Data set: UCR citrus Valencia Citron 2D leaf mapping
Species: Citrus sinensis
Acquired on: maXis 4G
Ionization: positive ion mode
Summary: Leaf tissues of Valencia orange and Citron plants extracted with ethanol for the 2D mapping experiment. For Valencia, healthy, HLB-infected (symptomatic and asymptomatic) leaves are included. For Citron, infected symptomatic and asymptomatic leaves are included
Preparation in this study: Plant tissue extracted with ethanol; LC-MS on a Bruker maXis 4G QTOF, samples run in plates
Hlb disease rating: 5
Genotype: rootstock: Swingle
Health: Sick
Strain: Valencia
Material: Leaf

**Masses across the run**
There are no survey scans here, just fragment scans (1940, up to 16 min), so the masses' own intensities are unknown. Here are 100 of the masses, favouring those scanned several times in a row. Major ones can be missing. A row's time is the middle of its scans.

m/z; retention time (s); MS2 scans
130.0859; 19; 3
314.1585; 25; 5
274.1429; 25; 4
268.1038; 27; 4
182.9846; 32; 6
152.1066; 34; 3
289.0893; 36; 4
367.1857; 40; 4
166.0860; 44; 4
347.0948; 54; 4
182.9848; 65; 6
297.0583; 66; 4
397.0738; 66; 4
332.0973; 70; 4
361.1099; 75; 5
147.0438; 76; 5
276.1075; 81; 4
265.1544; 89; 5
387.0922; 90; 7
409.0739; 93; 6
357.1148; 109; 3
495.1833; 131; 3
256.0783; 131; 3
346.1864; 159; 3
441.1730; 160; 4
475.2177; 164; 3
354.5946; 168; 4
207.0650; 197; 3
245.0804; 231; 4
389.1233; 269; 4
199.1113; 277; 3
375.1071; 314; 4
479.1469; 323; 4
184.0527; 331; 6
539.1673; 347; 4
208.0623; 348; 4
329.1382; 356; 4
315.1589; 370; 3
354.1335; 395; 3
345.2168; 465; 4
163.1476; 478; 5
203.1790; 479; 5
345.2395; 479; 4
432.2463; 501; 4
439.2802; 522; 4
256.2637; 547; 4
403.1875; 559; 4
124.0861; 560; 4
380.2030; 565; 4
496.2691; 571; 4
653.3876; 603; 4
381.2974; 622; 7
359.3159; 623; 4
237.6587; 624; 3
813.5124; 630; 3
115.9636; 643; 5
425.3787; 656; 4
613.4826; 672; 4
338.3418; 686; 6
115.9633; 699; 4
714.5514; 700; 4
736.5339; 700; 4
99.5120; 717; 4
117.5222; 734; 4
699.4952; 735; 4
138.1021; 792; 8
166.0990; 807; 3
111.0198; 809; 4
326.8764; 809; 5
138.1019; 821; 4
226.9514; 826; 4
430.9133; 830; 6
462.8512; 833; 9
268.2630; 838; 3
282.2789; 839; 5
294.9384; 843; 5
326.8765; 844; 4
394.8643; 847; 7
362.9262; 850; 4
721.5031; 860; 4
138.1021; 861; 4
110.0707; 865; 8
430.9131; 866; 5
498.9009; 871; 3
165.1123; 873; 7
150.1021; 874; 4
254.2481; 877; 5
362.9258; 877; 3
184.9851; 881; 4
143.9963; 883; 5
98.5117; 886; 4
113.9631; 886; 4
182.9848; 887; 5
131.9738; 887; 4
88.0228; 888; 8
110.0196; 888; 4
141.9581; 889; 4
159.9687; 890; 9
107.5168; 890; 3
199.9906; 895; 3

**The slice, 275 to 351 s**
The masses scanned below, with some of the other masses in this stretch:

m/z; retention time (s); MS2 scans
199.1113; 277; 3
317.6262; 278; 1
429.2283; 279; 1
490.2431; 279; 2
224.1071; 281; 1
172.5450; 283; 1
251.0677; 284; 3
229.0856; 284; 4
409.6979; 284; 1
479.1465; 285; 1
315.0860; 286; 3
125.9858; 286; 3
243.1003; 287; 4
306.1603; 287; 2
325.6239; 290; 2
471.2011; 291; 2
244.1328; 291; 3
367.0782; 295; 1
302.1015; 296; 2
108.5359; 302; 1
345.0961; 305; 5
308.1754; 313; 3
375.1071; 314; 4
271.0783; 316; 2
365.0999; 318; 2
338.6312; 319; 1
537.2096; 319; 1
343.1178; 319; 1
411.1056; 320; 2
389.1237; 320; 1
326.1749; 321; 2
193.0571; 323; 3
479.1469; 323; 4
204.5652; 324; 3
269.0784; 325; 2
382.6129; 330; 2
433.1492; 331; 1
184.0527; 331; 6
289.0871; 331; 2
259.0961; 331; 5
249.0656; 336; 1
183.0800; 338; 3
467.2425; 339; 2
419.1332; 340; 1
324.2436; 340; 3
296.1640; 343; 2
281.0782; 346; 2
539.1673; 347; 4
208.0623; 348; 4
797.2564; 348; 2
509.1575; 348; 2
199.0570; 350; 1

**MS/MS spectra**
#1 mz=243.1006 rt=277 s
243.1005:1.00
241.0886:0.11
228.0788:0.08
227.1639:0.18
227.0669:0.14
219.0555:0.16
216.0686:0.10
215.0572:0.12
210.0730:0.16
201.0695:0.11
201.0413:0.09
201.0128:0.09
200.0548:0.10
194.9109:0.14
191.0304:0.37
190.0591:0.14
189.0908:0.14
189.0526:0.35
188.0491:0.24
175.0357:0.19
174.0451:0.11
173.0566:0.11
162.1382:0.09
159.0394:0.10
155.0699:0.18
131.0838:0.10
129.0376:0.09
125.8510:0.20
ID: Ion formula probably C15H15O3+. This scan alone may not settle the call. Much of the strong signal is not assigned to this ion.

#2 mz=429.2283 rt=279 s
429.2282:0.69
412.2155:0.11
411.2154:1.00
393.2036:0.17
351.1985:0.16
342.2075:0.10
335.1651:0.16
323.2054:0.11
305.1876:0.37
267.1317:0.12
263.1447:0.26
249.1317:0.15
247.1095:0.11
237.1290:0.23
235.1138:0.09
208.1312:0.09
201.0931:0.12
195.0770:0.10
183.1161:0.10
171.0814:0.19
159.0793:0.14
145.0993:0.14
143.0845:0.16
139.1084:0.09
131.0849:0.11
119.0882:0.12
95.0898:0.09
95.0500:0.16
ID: Ion formula probably C25H33O6+. Estimated probability 0.58.
Peaks:
  m/z 95.0500 C6H7O+
  m/z 131.0849 C10H11+
  m/z 143.0845 C11H11+
  m/z 145.0993 C11H13+
  m/z 159.0793 C11H11O+
  m/z 171.0814 C12H11O+
  m/z 183.1161 C14H15+
  m/z 249.1317 C11H21O6+
  m/z 263.1447 C19H19O+
  m/z 305.1876 C22H25O+
  m/z 335.1651 C22H23O3+
  m/z 393.2036 C25H29O4+ loss of 2 H2O
  m/z 411.2154 C25H31O5+ loss of H2O
  m/z 429.2282 C25H33O6+ (precursor)

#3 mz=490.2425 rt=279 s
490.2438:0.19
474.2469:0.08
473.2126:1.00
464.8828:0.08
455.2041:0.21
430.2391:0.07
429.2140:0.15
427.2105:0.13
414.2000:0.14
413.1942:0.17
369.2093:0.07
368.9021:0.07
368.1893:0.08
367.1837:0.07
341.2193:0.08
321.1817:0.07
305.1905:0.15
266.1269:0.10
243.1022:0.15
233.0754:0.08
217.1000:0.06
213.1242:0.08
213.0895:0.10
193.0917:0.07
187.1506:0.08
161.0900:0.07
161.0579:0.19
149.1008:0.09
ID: Likely formula C26H32O8 ([M+NH4]+, ion C26H36NO8+). This scan alone may not settle the call. Estimated probability 0.70.
Peaks:
  m/z 161.0579 C10H9O2+
  m/z 213.0895 C14H13O2+
  m/z 217.1000 C17H13+
  m/z 243.1022 C15H15O3+
  m/z 305.1905 C22H25O+
  m/z 321.1817 C22H25O2+
  m/z 413.1942 C24H29O6+ loss of C2H7NO2
  m/z 427.2105 C25H31O6+ loss of CH5NO2
  m/z 455.2041 C26H31O7+ loss of H2O + NH3
  m/z 473.2126 C26H33O8+ loss of NH3
  m/z 490.2438 C26H36NO8+ (precursor)
Chance of each structure for C26H32O8 [M+NH4]+:
  CC1(C)OC2CC(=O)OCC23C1CC(O)C1(C)C3CCC2(C)C(c3ccoc3)OC(=O)C3OC321: 0.27
  Isoobacunoic acid, CC1(C)OC(CC(=O)O)C2(C)C1CC(=O)C1(C)C2CCC2(C)C(c3ccoc3)OC(=O)C3OC321: 0.06
  other: 0.67

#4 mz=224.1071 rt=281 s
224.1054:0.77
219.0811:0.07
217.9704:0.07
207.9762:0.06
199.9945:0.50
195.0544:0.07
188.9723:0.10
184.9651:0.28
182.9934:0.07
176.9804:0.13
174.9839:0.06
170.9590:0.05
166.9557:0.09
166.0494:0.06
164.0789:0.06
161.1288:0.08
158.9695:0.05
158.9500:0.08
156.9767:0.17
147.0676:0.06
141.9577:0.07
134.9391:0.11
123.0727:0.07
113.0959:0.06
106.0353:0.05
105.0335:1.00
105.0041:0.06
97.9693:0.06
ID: Ion formula C15H14NO+; adduct and structure open. This scan alone may not settle the call.

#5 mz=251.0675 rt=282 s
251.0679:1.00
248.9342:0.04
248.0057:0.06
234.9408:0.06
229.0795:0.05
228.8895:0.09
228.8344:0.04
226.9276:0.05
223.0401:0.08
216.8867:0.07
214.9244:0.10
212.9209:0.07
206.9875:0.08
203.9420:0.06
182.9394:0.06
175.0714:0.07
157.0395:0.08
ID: Ion formula C14H12NaO3+; adduct and structure open. This ion alone may not settle the call.

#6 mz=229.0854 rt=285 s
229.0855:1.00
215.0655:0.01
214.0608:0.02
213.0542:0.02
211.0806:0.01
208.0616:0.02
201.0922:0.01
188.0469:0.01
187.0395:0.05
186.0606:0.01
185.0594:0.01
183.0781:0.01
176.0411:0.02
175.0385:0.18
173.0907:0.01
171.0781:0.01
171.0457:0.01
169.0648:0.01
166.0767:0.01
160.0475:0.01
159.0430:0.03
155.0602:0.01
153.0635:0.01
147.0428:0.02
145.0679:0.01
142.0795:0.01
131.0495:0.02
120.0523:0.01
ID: Ion formula C14H13O3+; adduct and structure open. Estimated probability 1.00.
Peaks:
  m/z 131.0495 C9H7O+ loss of C5H6O2
  m/z 147.0428 C9H7O2+ loss of C5H6O
  m/z 159.0430 C10H7O2+ loss of C4H6O
  m/z 169.0648 C12H9O+ loss of C2H4O2
  m/z 175.0385 C10H7O3+ loss of C4H6
  m/z 185.0594 C12H9O2+ loss of C2H4O
  m/z 187.0395 C11H7O3+ loss of C3H6
  m/z 201.0922 C13H13O2+ loss of CO
  m/z 213.0542 C13H9O3+ loss of CH4
  m/z 229.0855 C14H13O3+ (precursor)

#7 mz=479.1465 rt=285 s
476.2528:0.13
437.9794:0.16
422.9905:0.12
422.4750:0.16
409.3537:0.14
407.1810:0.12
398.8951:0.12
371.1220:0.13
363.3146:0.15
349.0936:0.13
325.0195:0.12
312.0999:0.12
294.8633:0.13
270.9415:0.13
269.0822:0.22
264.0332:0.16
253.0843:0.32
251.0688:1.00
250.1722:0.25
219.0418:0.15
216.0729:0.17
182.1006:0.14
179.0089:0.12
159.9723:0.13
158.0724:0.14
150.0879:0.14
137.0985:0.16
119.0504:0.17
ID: Ion formula C28H24NaO6+; adduct and structure open. This scan alone may not settle the call.

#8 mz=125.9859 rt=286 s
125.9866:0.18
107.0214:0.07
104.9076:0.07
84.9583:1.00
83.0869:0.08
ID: Likely calcium adduct ion: CaC3H4NO2+. This scan alone may not settle the call. Estimated probability 0.87.

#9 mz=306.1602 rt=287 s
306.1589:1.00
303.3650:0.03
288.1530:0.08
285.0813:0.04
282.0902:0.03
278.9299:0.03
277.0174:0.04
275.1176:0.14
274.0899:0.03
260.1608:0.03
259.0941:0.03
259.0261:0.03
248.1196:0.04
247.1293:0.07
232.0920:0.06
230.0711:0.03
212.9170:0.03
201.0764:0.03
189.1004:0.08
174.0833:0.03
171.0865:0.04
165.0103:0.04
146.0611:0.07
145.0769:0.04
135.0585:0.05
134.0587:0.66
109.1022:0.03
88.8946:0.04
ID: Ion formula probably C19H20N3O+. This scan alone may not settle the call. Estimated probability 0.69.
Peaks:
  m/z 109.1022 C8H13+
  m/z 134.0587 C8H8NO+
  m/z 145.0769 C9H9N2+
  m/z 146.0611 C9H8NO+
  m/z 189.1004 C11H13N2O+
  m/z 275.1176 C18H15N2O+ loss of CH5N
  m/z 306.1589 C19H20N3O+ (precursor)
Chance of each structure for C19H19N3O [M+H]+:
  Goshuyuamide I, CNc1ccccc1C(=O)N1CCc2c([nH]c3ccccc23)C1: 0.13
  other: 0.87

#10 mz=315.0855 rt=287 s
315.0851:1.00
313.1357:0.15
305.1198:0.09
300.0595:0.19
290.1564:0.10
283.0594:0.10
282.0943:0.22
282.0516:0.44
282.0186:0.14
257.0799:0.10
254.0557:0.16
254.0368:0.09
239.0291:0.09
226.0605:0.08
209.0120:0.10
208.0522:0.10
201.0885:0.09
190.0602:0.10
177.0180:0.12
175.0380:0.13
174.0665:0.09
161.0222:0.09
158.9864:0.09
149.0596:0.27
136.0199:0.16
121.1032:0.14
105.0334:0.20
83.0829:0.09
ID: Likely formula C17H14O6 ([M+H]+, ion C17H15O6+).

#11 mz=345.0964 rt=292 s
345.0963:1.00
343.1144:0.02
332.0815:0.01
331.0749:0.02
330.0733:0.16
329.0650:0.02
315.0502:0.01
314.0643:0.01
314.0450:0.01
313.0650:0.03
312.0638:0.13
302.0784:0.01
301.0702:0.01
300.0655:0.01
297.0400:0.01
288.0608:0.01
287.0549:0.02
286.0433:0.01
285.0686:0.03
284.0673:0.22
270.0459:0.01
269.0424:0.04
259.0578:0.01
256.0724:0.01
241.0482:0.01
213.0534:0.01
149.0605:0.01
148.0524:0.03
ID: Ion formula C18H17O7+; adduct and structure open. Estimated probability 1.00. Likely class: Flavonoids.
Peaks:
  m/z 213.0534 C13H9O3+
  m/z 269.0424 C15H9O5+ loss of C3H8O2
  m/z 287.0549 C15H11O6+ loss of C3H6O
  m/z 297.0400 C16H9O6+
  m/z 301.0702 C16H13O6+ loss of C2H4O
  m/z 315.0502 C16H11O7+ loss of C2H6
  m/z 329.0650 C17H13O7+ loss of CH4
  m/z 345.0963 C18H17O7+ (precursor)

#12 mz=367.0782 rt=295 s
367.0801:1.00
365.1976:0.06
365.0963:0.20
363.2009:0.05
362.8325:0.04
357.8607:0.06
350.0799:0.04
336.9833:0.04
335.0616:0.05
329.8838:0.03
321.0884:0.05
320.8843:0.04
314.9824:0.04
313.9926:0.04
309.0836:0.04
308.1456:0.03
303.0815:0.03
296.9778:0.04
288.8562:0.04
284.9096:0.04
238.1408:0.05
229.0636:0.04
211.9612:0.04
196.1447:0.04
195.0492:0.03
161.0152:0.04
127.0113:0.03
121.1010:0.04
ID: Ion formula probably C18H16NaO7+. This ion alone may not settle the call.

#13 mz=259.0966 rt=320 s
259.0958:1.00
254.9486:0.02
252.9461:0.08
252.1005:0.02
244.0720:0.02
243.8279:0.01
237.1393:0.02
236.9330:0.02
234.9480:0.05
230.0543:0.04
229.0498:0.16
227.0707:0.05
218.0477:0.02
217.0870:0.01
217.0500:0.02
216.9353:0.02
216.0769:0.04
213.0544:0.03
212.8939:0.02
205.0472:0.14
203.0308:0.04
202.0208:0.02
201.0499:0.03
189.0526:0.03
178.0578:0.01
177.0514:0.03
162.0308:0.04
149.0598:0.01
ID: Ion formula C15H15O4+; adduct and structure open. Estimated probability 0.96.
Peaks:
  m/z 149.0598 C9H9O2+
  m/z 189.0526 C11H9O3+ loss of C4H6O
  m/z 205.0472 C11H9O4+ loss of C4H6
  m/z 213.0544 C13H9O3+ loss of C2H6O
  m/z 217.0500 C12H9O4+ loss of C3H6
  m/z 217.0870 C13H13O3+ loss of C2H2O
  m/z 227.0707 C14H11O3+ loss of CH4O
  m/z 229.0498 C13H9O4+ loss of C2H6
  m/z 259.0958 C15H15O4+ (precursor)

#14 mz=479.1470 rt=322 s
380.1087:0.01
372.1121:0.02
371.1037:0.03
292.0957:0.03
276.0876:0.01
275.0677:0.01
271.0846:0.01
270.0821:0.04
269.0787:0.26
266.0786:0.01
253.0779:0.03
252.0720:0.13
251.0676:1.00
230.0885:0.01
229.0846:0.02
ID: Ion formula C28H24NaO6+; adduct and structure open. Estimated probability 0.99. Likely class: Coumarins and derivatives.

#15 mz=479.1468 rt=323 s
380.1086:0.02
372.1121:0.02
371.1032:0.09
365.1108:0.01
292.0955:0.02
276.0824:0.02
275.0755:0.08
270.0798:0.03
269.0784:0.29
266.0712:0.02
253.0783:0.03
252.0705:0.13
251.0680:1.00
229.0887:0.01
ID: Ion formula C28H24NaO6+; adduct and structure open. Estimated probability 0.99. Likely class: Coumarins and derivatives.

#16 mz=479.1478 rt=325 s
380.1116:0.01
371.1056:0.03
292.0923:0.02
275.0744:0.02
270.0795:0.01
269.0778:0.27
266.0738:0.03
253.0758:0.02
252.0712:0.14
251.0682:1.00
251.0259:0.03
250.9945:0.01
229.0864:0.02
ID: Ion formula C28H24NaO6+; adduct and structure open. Estimated probability 0.99. Likely class: Coumarins and derivatives.

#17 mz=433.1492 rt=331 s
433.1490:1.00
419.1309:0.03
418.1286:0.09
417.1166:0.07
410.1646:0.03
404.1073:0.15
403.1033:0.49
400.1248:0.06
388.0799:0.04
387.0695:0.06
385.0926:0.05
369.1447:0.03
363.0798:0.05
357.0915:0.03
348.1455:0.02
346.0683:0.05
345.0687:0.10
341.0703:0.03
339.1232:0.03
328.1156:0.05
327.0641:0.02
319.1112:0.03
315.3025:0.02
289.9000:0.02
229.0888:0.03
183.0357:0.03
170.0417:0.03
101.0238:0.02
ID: Likely formula C22H24O9 ([M+H]+, ion C22H25O9+). Estimated probability 0.90. Likely class: Flavonoids.
Peaks:
  m/z 101.0238 C4H5O3+
  m/z 339.1232 C20H19O5+ loss of C2H6O4
  m/z 385.0926 C20H17O8+
  m/z 403.1033 C20H19O9+ loss of C2H6
  m/z 417.1166 C21H21O9+ loss of CH4
  m/z 433.1490 C22H25O9+ (precursor)

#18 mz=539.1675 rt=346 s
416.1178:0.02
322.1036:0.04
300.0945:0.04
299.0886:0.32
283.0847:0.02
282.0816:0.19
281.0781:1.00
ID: Ion formula C30H28NaO8+; adduct and structure open. Estimated probability 0.99.

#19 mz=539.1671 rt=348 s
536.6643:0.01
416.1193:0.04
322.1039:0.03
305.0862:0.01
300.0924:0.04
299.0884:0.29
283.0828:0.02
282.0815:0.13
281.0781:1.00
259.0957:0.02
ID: Ion formula C30H28NaO8+; adduct and structure open. Estimated probability 0.99.

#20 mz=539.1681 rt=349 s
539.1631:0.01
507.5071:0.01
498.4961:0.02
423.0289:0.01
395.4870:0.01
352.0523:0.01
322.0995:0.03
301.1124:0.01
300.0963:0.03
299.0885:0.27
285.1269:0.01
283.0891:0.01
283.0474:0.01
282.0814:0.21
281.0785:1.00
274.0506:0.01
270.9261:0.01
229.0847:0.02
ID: Ion formula C30H28NaO8+; adduct and structure open. Estimated probability 0.99.

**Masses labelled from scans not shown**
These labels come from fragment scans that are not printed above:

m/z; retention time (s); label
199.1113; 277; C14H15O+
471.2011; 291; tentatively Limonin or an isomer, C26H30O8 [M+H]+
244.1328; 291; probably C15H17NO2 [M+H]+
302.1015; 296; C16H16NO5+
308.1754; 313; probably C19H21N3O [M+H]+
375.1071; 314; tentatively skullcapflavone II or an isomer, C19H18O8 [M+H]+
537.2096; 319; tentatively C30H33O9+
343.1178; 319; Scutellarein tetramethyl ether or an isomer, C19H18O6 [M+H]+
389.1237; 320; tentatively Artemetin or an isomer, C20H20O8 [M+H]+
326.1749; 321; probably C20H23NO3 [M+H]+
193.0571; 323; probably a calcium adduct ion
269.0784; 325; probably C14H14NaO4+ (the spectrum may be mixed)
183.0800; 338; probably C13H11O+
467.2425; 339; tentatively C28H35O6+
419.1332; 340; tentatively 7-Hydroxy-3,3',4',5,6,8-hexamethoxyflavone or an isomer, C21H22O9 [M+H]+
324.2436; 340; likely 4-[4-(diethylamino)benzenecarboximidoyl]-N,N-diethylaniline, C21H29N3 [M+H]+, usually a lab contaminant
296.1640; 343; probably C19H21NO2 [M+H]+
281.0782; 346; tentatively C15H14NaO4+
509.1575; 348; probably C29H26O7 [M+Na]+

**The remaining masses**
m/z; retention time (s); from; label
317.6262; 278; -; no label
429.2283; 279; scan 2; tentatively C25H33O6+
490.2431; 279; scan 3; probably C26H32O8 [M+NH4]+
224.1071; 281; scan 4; probably C15H14NO+
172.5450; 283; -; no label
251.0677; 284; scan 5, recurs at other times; probably C14H12NaO3+ (perhaps background, or a peak's tail)
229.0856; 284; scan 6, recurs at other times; C14H13O3+ (perhaps background, or a peak's tail)
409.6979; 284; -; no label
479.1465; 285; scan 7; probably C28H24NaO6+
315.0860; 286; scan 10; probably C17H14O6 [M+H]+
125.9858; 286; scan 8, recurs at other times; probably a calcium adduct ion (perhaps background, or a peak's tail)
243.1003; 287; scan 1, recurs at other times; tentatively C15H15O3+ (the spectrum may be mixed) (perhaps background, or a peak's tail)
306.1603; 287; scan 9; tentatively C19H20N3O+
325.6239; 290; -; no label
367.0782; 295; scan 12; tentatively C18H16NaO7+
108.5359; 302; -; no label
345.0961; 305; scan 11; C18H17O7+
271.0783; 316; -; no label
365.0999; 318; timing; probably [M+Na]+ of the molecule that gives 343.1178 (Scutellarein tetramethyl ether or an isomer)
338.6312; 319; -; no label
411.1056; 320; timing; probably [M+Na]+ of the molecule that gives 389.1237 (tentatively Artemetin or an isomer)
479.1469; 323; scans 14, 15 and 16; C28H24NaO6+
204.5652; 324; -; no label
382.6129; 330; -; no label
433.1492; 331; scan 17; probably C22H24O9 [M+H]+
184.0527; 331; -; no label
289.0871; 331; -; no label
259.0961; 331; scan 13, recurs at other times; C15H15O4+ (perhaps background, or a peak's tail)
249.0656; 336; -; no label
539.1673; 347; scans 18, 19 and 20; C30H28NaO8+
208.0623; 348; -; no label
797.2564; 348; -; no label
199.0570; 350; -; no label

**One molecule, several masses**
- At 319 s, 2 masses probably come from one molecule, Scutellarein tetramethyl ether or an isomer (C19H18O6): 343.1178 [M+H]+ and 365.0999 [M+Na]+.
- At 320 s, 2 masses probably come from one molecule, tentatively Artemetin or an isomer (C20H20O8): 389.1237 [M+H]+ and 411.1056 [M+Na]+.